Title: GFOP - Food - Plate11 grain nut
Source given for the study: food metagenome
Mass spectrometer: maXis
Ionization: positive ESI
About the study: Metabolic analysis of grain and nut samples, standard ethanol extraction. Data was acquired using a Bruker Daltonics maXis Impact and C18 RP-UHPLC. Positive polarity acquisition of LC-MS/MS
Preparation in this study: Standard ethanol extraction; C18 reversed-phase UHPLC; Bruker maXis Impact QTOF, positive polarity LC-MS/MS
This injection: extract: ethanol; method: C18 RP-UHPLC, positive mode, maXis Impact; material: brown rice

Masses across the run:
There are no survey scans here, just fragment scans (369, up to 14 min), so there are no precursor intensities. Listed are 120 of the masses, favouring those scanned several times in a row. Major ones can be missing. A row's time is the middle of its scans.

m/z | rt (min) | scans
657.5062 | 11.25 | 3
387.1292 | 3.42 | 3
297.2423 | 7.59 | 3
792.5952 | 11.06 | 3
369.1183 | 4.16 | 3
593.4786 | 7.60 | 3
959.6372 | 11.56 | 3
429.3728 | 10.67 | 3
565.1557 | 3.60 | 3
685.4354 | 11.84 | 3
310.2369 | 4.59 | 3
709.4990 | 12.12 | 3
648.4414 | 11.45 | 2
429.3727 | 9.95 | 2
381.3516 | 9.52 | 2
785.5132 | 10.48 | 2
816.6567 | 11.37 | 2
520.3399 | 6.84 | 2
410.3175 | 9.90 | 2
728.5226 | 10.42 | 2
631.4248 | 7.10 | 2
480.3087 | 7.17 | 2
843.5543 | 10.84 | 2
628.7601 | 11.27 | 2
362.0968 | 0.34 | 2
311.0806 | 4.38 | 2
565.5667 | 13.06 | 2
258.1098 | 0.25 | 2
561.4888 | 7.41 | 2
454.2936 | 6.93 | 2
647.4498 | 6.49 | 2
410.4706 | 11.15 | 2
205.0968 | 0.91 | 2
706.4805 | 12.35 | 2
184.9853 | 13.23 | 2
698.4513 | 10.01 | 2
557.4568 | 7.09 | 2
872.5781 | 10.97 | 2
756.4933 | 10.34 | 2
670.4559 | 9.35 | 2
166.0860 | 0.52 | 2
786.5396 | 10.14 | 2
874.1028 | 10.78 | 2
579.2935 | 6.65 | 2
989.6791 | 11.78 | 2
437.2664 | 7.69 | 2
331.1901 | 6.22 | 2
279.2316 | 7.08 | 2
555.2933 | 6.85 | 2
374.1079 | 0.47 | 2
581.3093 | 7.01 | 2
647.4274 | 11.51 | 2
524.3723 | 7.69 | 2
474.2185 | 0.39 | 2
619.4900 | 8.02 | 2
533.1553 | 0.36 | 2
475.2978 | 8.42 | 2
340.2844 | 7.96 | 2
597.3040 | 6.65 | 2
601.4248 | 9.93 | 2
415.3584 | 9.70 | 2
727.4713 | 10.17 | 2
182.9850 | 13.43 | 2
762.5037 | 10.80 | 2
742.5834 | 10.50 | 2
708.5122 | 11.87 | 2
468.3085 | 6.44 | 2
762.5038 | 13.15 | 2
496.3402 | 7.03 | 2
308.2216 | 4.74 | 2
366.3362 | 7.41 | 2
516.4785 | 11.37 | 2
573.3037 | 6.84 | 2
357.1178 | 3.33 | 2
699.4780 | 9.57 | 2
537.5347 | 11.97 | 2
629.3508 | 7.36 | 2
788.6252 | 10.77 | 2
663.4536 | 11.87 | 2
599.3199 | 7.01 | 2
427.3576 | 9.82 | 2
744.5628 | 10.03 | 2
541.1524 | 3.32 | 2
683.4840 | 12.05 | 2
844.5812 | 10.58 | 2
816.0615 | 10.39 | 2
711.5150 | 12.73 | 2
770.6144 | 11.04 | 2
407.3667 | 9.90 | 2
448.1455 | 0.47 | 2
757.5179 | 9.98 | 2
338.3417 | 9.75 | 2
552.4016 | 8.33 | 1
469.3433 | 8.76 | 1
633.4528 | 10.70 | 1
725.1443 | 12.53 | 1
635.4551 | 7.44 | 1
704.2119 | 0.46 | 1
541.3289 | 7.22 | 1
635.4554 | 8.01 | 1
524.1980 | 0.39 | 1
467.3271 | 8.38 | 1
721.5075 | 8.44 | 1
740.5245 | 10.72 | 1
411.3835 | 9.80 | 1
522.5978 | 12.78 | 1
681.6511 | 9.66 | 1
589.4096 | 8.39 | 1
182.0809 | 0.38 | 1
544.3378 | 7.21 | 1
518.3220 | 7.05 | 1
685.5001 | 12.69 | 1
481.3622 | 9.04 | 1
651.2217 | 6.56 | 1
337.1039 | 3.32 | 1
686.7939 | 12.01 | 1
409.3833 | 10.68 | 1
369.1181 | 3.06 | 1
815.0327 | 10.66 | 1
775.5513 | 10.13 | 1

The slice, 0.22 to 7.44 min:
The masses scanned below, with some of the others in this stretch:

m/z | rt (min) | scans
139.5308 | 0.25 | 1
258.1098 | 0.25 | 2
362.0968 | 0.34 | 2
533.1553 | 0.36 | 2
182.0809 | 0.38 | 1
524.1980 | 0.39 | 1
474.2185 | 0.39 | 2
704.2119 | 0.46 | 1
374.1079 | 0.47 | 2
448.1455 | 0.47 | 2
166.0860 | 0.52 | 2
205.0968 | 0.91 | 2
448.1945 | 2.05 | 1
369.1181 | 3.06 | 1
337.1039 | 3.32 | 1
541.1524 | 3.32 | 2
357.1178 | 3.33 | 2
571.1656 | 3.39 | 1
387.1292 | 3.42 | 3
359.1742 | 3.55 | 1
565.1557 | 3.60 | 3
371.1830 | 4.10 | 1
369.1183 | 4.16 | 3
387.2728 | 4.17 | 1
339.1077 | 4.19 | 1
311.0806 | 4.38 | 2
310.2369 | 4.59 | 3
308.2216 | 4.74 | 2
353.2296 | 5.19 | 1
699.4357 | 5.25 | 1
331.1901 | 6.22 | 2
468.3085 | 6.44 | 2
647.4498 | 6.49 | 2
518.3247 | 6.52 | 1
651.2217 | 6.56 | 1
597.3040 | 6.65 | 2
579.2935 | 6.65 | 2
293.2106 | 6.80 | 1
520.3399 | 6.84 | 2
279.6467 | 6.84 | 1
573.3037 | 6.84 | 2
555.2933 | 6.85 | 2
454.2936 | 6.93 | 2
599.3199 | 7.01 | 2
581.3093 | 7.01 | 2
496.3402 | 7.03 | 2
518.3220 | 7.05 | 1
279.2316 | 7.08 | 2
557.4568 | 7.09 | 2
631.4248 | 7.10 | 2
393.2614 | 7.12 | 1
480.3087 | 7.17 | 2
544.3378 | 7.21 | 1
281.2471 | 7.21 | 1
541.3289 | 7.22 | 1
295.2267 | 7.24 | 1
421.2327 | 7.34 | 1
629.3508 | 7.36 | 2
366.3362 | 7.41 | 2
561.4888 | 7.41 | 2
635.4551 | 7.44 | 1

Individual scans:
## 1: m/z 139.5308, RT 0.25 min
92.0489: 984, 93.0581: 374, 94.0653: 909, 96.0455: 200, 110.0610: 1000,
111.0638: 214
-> No confident formula. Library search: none.

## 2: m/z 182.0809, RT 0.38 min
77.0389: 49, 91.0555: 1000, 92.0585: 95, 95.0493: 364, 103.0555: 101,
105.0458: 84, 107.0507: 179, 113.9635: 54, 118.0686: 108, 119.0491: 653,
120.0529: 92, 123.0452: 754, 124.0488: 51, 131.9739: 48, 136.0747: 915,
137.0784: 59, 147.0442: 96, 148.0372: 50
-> The ion is C9H12NO3+. A better scan would help confirm this.

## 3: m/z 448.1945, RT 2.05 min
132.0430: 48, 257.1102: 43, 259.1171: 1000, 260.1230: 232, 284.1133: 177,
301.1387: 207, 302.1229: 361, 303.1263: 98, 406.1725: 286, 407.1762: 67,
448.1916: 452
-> Tentatively NC1=NC2NCC(CNc3ccc(C(=O)NC(CCC(=O)O)C(=O)O)cc3)NC2C(=O)N1 (C19H25N7O6, [M+H]+).
Peak assignments:
  406.1725 C18H24N5O6+ loss of CH2N2
  448.1916 precursor
Candidates for C19H25N7O6 [M+H]+, with the chance of each:
  NC1=NC2NCC(CNc3ccc(C(=O)NC(CCC(=O)O)C(=O)O)cc3)NC2C(=O)N1, p=60%
  other, p=40%

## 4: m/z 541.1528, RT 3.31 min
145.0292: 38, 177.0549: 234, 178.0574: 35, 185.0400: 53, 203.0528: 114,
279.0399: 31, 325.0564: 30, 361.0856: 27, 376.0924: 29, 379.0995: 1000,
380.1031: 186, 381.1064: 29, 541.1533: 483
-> Ion C22H30NaO14+, likely [M+Na]+ of C22H30O14; structure open. Likely class: Cinnamic acids and derivatives.
Peak assignments:
  177.0549 C10H9O3+
  203.0528 C6H12NaO6+
  379.0995 C16H20NaO9+
  541.1533 precursor
Candidates for C22H30O14 [M+Na]+, with the chance of each:
  Arillatose B, COc1cc(C=CC(=O)OCC2OC(OC3(CO)OC(CO)C(O)C3O)C(O)C(O)C2O)ccc1O, p=17%
  COc1cc(C=CC(=O)OCC2OC(CO)(OC3OC(CO)C(O)C(O)C3O)C(O)C2O)ccc1O, p=6%
  Sibiricose A5, COc1cc(C=CC(=O)OC2C(O)C(CO)OC2(CO)OC2OC(CO)C(O)C(O)C2O)ccc1O, p=5%
  other, p=72%

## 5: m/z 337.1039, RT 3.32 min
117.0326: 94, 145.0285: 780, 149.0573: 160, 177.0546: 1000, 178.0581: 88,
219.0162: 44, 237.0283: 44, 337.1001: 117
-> Likely p-Hydroxyphenethyl trans-ferulate, COc1cc(C=CC(=O)OCCc2ccc(O)cc2)ccc1O or a close isomer (C18H18O5, [M+Na]+).
Peak assignments:
  145.0285 C9H5O2+
  149.0573 C7H10NaO2+
  177.0546 C10H9O3+
Candidates for C18H18O5 [M+Na]+, with the chance of each:
  p-Hydroxyphenethyl trans-ferulate, COc1cc(C=CC(=O)OCCc2ccc(O)cc2)ccc1O, p=16%
  other, p=84%

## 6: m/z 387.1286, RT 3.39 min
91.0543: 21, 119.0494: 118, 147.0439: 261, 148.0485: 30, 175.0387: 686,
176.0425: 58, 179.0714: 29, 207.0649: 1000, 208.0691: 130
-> Ion C17H23O10+, likely [M+H]+ of C17H22O10; structure open. Likely class: Cinnamic acids and derivatives.
Peak assignments:
  119.0494 C8H7O+
  147.0439 C9H7O2+
  175.0387 C10H7O3+
  207.0649 C11H11O4+
Candidates for C17H22O10 [M+H]+, with the chance of each:
  COc1cc(C=CC(=O)OCC2OC(O)C(O)C(O)C2O)cc(OC)c1O, p=11%
  Sinapoylhexoside, COc1cc(C=CC(=O)OC2OC(CO)C(O)C(O)C2O)cc(OC)c1O, p=10%
  other, p=79%

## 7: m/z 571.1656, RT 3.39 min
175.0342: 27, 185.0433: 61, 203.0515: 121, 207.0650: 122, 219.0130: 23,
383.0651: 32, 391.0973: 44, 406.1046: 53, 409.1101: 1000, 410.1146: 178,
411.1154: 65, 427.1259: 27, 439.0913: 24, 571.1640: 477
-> Likely Sibiricose A6, COc1cc(C=CC(=O)OC2C(O)C(CO)OC2(CO)OC2OC(CO)C(O)C(O)C2O)cc(OC)c1O or a close isomer (C23H32O15, [M+Na]+).
Peak assignments:
  185.0433 C6H10NaO5+
  207.0650 C11H11O4+
  409.1101 C17H22NaO10+
  571.1640 precursor

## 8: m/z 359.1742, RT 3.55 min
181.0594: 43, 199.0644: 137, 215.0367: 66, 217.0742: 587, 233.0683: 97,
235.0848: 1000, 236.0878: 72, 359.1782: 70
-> Likely metal adduct ion.

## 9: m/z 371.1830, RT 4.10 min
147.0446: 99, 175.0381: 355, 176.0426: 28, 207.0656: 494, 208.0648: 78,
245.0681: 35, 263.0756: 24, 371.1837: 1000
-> No confident formula. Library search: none.

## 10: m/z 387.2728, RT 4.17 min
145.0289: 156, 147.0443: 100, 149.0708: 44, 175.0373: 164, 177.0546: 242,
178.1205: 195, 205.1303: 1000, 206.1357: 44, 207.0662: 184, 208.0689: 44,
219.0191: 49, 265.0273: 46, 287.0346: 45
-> Ion formula probably C20H36N4NaO2+.
Peak assignments:
  145.0289 C9H5O2+
  147.0443 C9H7O2+
  149.0708 C8H9N2O+
  178.1205 C9H17NNaO+
  205.1303 C10H18N2NaO+

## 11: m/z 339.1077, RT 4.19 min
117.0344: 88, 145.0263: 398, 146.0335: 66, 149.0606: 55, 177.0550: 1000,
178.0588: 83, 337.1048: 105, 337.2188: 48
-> Ion formula probably C16H19O8+. This spectrum alone may not be enough to confirm it.
Peak assignments:
  117.0344 C8H5O+
  149.0606 C9H9O2+
  177.0550 C10H9O3+

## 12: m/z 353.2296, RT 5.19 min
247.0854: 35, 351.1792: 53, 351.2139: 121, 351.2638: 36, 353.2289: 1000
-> Ion formula probably C18H34NaO5+.

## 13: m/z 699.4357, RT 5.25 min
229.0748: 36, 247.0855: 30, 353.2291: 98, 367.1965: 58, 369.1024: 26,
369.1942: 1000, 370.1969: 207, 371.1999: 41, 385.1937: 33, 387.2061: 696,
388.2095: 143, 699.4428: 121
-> Candidate ion formulas, none certain: C34H69O10P2+ 0.12. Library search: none.

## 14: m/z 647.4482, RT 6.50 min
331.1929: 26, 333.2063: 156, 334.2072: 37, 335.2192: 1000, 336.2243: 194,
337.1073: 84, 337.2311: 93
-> Ion formula probably C36H64NaO8+.
Peak assignments:
  335.2192 C18H32NaO4+

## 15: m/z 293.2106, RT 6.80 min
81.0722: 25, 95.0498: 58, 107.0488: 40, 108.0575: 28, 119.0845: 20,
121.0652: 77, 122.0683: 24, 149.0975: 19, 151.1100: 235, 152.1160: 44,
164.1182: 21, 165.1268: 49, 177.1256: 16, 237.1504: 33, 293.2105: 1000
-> The ion is C18H29O3+. A better scan would help confirm this.

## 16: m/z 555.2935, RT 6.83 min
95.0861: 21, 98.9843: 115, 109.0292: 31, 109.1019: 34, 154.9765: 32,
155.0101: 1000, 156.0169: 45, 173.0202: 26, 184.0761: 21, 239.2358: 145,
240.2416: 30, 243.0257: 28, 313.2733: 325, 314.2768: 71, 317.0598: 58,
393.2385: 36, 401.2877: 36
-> Probably LPI 16:0, C25H49O12P, as [M+H-H2O]+.
Peak assignments:
  98.9843 H4O4P+
  155.0101 C3H8O5P+
  313.2733 C19H37O3+

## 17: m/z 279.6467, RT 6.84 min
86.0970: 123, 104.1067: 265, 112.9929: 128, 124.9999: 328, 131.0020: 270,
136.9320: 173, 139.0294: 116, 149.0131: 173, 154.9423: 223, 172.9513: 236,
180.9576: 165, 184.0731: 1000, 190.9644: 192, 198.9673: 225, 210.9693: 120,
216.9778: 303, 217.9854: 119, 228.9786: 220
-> No confident formula. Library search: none.

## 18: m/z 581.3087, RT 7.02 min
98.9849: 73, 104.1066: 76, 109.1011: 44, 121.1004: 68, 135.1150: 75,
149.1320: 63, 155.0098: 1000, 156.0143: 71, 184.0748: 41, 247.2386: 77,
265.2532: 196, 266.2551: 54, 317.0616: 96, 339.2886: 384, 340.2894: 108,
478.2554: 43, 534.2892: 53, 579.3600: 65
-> Tentatively the lipid LPI 18:1 (C27H51O12P, [M+H-H2O]+). A better scan would help confirm this.
Peak assignments:
  98.9849 H4O4P+
  109.1011 C8H13+
  121.1004 C9H13+
  149.1320 C11H17+
  155.0098 C3H8O5P+
  265.2532 C18H33O+
  339.2886 C21H39O3+

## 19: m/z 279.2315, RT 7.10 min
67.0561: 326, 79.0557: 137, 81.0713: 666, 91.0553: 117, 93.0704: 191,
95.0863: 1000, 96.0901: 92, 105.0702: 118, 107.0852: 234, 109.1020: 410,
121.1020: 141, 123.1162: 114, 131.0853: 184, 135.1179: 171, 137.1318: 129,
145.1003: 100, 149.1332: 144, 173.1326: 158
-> Probably FA 18:3, C18H30O2, as [M+H]+.
Peak assignments:
  91.0553 C7H7+
  93.0704 C7H9+
  95.0863 C7H11+
  105.0702 C8H9+
  107.0852 C8H11+
  109.1020 C8H13+
  121.1020 C9H13+
  123.1162 C9H15+
  131.0853 C10H11+
  135.1179 C10H15+
  137.1318 C10H17+
  149.1332 C11H17+

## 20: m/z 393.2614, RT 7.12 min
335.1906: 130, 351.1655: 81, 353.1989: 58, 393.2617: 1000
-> The ion is C21H38NaO5+. Another ion of the same compound would help confirm this.

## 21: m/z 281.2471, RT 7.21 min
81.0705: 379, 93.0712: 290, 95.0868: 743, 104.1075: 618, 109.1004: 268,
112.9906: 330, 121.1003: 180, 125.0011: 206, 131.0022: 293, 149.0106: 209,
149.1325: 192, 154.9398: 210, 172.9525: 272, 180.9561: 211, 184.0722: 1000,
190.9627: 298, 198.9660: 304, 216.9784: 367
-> Small ions: 149.1325 C11H17+, 81.0705 C6H9+. No confident formula. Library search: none.

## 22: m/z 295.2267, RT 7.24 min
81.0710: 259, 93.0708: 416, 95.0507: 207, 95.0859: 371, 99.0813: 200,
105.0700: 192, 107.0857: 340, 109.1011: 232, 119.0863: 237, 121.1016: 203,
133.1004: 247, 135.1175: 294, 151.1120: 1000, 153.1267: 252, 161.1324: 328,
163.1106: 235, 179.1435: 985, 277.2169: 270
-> Ion C18H31O3+, likely [M+H]+ of C18H30O3; structure open.
Peak assignments:
  81.0710 C6H9+
  93.0708 C7H9+
  95.0859 C7H11+
  99.0813 C6H11O+
  105.0700 C8H9+
  107.0857 C8H11+
  109.1011 C8H13+
  119.0863 C9H11+
  121.1016 C9H13+
  135.1175 C10H15+
  151.1120 C10H15O+
  161.1324 C12H17+
  179.1435 C12H19O+
  277.2169 C18H29O2+ loss of H2O

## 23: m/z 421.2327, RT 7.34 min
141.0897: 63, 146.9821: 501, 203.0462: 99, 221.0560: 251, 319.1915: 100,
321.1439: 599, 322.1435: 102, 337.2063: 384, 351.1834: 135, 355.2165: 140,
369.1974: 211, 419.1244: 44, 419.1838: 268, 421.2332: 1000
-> The ion is C18H39NaO7P+. A better scan would help confirm this.

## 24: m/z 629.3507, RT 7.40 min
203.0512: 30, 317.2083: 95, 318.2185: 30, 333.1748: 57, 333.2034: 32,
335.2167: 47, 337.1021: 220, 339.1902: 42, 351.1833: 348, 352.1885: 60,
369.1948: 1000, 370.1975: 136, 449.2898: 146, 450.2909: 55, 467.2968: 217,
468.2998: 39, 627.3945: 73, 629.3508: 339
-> The ion is C30H54NaO12+. A better scan would help confirm this.

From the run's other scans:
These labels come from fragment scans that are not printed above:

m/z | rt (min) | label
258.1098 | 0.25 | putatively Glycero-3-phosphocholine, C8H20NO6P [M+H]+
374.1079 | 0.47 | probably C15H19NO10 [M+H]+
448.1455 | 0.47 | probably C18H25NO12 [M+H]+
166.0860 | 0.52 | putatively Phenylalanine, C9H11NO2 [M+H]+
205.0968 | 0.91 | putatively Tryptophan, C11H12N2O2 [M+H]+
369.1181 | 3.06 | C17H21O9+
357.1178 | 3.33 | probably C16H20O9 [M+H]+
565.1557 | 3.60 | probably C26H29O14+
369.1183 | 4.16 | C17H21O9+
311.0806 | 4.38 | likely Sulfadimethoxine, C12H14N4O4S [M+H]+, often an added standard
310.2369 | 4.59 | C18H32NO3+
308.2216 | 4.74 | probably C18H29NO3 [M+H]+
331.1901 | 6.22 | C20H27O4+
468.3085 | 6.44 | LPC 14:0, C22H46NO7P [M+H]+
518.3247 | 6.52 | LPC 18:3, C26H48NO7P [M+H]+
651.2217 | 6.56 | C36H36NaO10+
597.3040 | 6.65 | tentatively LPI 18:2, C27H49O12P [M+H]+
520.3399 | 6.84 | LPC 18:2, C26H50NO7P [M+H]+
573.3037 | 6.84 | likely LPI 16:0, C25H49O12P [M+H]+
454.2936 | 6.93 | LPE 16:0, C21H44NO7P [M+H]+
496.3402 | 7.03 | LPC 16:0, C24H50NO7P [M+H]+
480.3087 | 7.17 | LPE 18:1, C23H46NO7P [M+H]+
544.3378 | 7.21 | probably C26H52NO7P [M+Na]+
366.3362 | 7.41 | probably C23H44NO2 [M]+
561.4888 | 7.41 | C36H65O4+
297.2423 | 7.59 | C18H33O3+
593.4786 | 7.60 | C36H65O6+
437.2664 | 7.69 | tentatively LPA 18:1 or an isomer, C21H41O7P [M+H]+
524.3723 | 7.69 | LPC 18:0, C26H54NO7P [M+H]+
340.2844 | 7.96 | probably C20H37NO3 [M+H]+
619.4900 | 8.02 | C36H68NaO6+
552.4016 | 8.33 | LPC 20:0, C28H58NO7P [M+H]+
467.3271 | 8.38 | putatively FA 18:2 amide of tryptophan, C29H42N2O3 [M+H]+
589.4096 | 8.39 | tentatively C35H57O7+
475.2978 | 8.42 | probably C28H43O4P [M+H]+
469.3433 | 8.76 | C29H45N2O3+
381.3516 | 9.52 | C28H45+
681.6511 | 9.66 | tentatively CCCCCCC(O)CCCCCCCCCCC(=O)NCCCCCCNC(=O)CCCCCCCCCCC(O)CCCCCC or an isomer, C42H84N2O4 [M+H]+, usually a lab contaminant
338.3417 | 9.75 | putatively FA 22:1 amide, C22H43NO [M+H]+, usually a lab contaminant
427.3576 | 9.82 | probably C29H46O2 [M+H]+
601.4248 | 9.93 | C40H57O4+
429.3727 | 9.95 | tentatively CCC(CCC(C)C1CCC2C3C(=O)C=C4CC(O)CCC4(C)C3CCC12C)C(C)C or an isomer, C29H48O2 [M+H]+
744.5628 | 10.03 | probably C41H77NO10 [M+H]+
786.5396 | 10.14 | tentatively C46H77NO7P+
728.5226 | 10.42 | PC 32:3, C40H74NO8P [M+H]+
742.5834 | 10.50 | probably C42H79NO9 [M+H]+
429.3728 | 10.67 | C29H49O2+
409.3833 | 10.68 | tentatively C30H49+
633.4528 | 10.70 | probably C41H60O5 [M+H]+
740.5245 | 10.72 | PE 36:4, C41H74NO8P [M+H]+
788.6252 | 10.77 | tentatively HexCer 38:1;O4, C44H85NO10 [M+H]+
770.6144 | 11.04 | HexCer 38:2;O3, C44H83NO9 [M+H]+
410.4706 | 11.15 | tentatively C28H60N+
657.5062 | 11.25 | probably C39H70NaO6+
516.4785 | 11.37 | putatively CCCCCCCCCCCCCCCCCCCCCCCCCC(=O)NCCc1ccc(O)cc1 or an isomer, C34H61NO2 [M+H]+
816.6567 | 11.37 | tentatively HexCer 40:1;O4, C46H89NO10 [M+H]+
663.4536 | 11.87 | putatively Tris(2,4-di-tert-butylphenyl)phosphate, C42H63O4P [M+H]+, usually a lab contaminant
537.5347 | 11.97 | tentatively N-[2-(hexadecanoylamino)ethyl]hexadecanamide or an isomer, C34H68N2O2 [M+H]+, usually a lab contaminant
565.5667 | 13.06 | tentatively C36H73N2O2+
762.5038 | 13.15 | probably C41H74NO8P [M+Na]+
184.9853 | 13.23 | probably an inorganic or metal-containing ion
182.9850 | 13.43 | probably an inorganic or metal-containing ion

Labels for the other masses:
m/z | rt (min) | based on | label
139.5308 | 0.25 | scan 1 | no label
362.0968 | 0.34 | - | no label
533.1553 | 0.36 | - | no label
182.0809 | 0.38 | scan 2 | probably C9H12NO3+
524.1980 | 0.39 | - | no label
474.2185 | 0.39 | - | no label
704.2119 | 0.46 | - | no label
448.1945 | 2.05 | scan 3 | tentatively NC1=NC2NCC(CNc3ccc(C(=O)NC(CCC(=O)O)C(=O)O)cc3)NC2C(=O)N1, C19H25N7O6 [M+H]+
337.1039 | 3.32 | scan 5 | likely p-Hydroxyphenethyl trans-ferulate or an isomer, C18H18O5 [M+Na]+
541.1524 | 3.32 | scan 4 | probably C22H30O14 [M+Na]+
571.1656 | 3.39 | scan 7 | likely Sibiricose A6 or an isomer, C23H32O15 [M+Na]+
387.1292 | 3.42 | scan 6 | probably C17H22O10 [M+H]+
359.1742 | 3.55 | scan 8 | probably a metal adduct ion
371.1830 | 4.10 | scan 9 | no label
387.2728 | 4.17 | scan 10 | tentatively C20H36N4NaO2+
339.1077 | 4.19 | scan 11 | tentatively C16H19O8+
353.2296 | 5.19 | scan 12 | tentatively C18H34NaO5+
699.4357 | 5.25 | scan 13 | no label
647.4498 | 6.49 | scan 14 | tentatively C36H64NaO8+
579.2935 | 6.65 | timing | probably [M+H-H2O]+ of the molecule that gives 597.3040 (tentatively LPI 18:2)
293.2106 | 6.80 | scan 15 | probably C18H29O3+
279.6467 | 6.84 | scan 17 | no label
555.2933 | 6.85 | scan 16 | likely LPI 16:0, C25H49O12P [M+H-H2O]+
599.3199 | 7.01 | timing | probably [M+H]+ of the molecule that gives 581.3093 (tentatively LPI 18:1)
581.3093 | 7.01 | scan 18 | tentatively LPI 18:1, C27H51O12P [M+H-H2O]+
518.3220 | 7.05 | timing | probably [M+Na]+ of the molecule that gives 496.3402 (LPC 16:0)
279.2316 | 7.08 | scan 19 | likely FA 18:3, C18H30O2 [M+H]+
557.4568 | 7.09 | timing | probably [2M+H]+ of the molecule that gives 279.2316 (likely FA 18:3)
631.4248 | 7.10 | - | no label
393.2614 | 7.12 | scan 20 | probably C21H38NaO5+
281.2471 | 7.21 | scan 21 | no label
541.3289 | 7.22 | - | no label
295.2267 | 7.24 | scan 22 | probably C18H30O3 [M+H]+
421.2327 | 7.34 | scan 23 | probably C18H39NaO7P+
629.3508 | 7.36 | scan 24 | probably C30H54NaO12+
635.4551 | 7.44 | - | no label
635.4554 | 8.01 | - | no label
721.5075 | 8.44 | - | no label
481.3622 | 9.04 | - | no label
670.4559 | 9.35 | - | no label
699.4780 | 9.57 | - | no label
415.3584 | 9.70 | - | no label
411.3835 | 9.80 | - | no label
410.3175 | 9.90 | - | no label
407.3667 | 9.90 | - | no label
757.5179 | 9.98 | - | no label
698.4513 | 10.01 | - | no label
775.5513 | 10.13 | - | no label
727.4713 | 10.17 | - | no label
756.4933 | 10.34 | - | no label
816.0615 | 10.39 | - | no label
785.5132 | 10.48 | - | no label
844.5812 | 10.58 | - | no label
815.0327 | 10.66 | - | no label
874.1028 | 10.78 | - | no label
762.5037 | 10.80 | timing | probably [M+Na]+ of the molecule that gives 740.5245 (PE 36:4)
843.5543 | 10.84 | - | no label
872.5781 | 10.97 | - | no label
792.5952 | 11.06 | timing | probably [M+Na]+ of the molecule that gives 770.6144 (HexCer 38:2;O3)
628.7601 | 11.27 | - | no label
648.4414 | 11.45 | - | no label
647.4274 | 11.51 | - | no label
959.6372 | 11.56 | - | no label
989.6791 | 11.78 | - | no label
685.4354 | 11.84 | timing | probably [M+Na]+ of the molecule that gives 663.4536 (putatively Tris(2,4-di-tert-butylphenyl)phosphate), usually a lab contaminant
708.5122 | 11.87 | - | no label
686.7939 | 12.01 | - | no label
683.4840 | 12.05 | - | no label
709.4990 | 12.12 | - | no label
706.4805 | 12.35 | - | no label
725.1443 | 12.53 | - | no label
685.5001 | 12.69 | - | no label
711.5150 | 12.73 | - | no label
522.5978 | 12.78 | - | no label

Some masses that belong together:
- At 6.65 min, 2 masses probably come from one molecule, tentatively LPI 18:2 (C27H49O12P): 597.3040 [M+H]+ and 579.2935 [M+H-H2O]+.
- At 7.01 min, 2 masses probably come from one molecule, tentatively LPI 18:1 (C27H51O12P): 581.3093 [M+H-H2O]+ and 599.3199 [M+H]+.
- At 7.03 min, 2 masses probably come from one molecule, LPC 16:0 (C24H50NO7P): 496.3402 [M+H]+ and 518.3220 [M+Na]+.
- At 7.08 min, 2 masses probably come from one molecule, likely FA 18:3 (C18H30O2): 279.2316 [M+H]+ and 557.4568 [2M+H]+.
- At 10.72 min, 2 masses probably come from one molecule, PE 36:4 (C41H74NO8P): 740.5245 [M+H]+ and 762.5037 [M+Na]+.
- At 11.04 min, 2 masses probably come from one molecule, HexCer 38:2;O3 (C44H83NO9): 770.6144 [M+H]+ and 792.5952 [M+Na]+.
- At 11.87 min, 2 masses probably come from one molecule, putatively Tris(2,4-di-tert-butylphenyl)phosphate (C42H63O4P), usually a lab contaminant: 663.4536 [M+H]+ and 685.4354 [M+Na]+.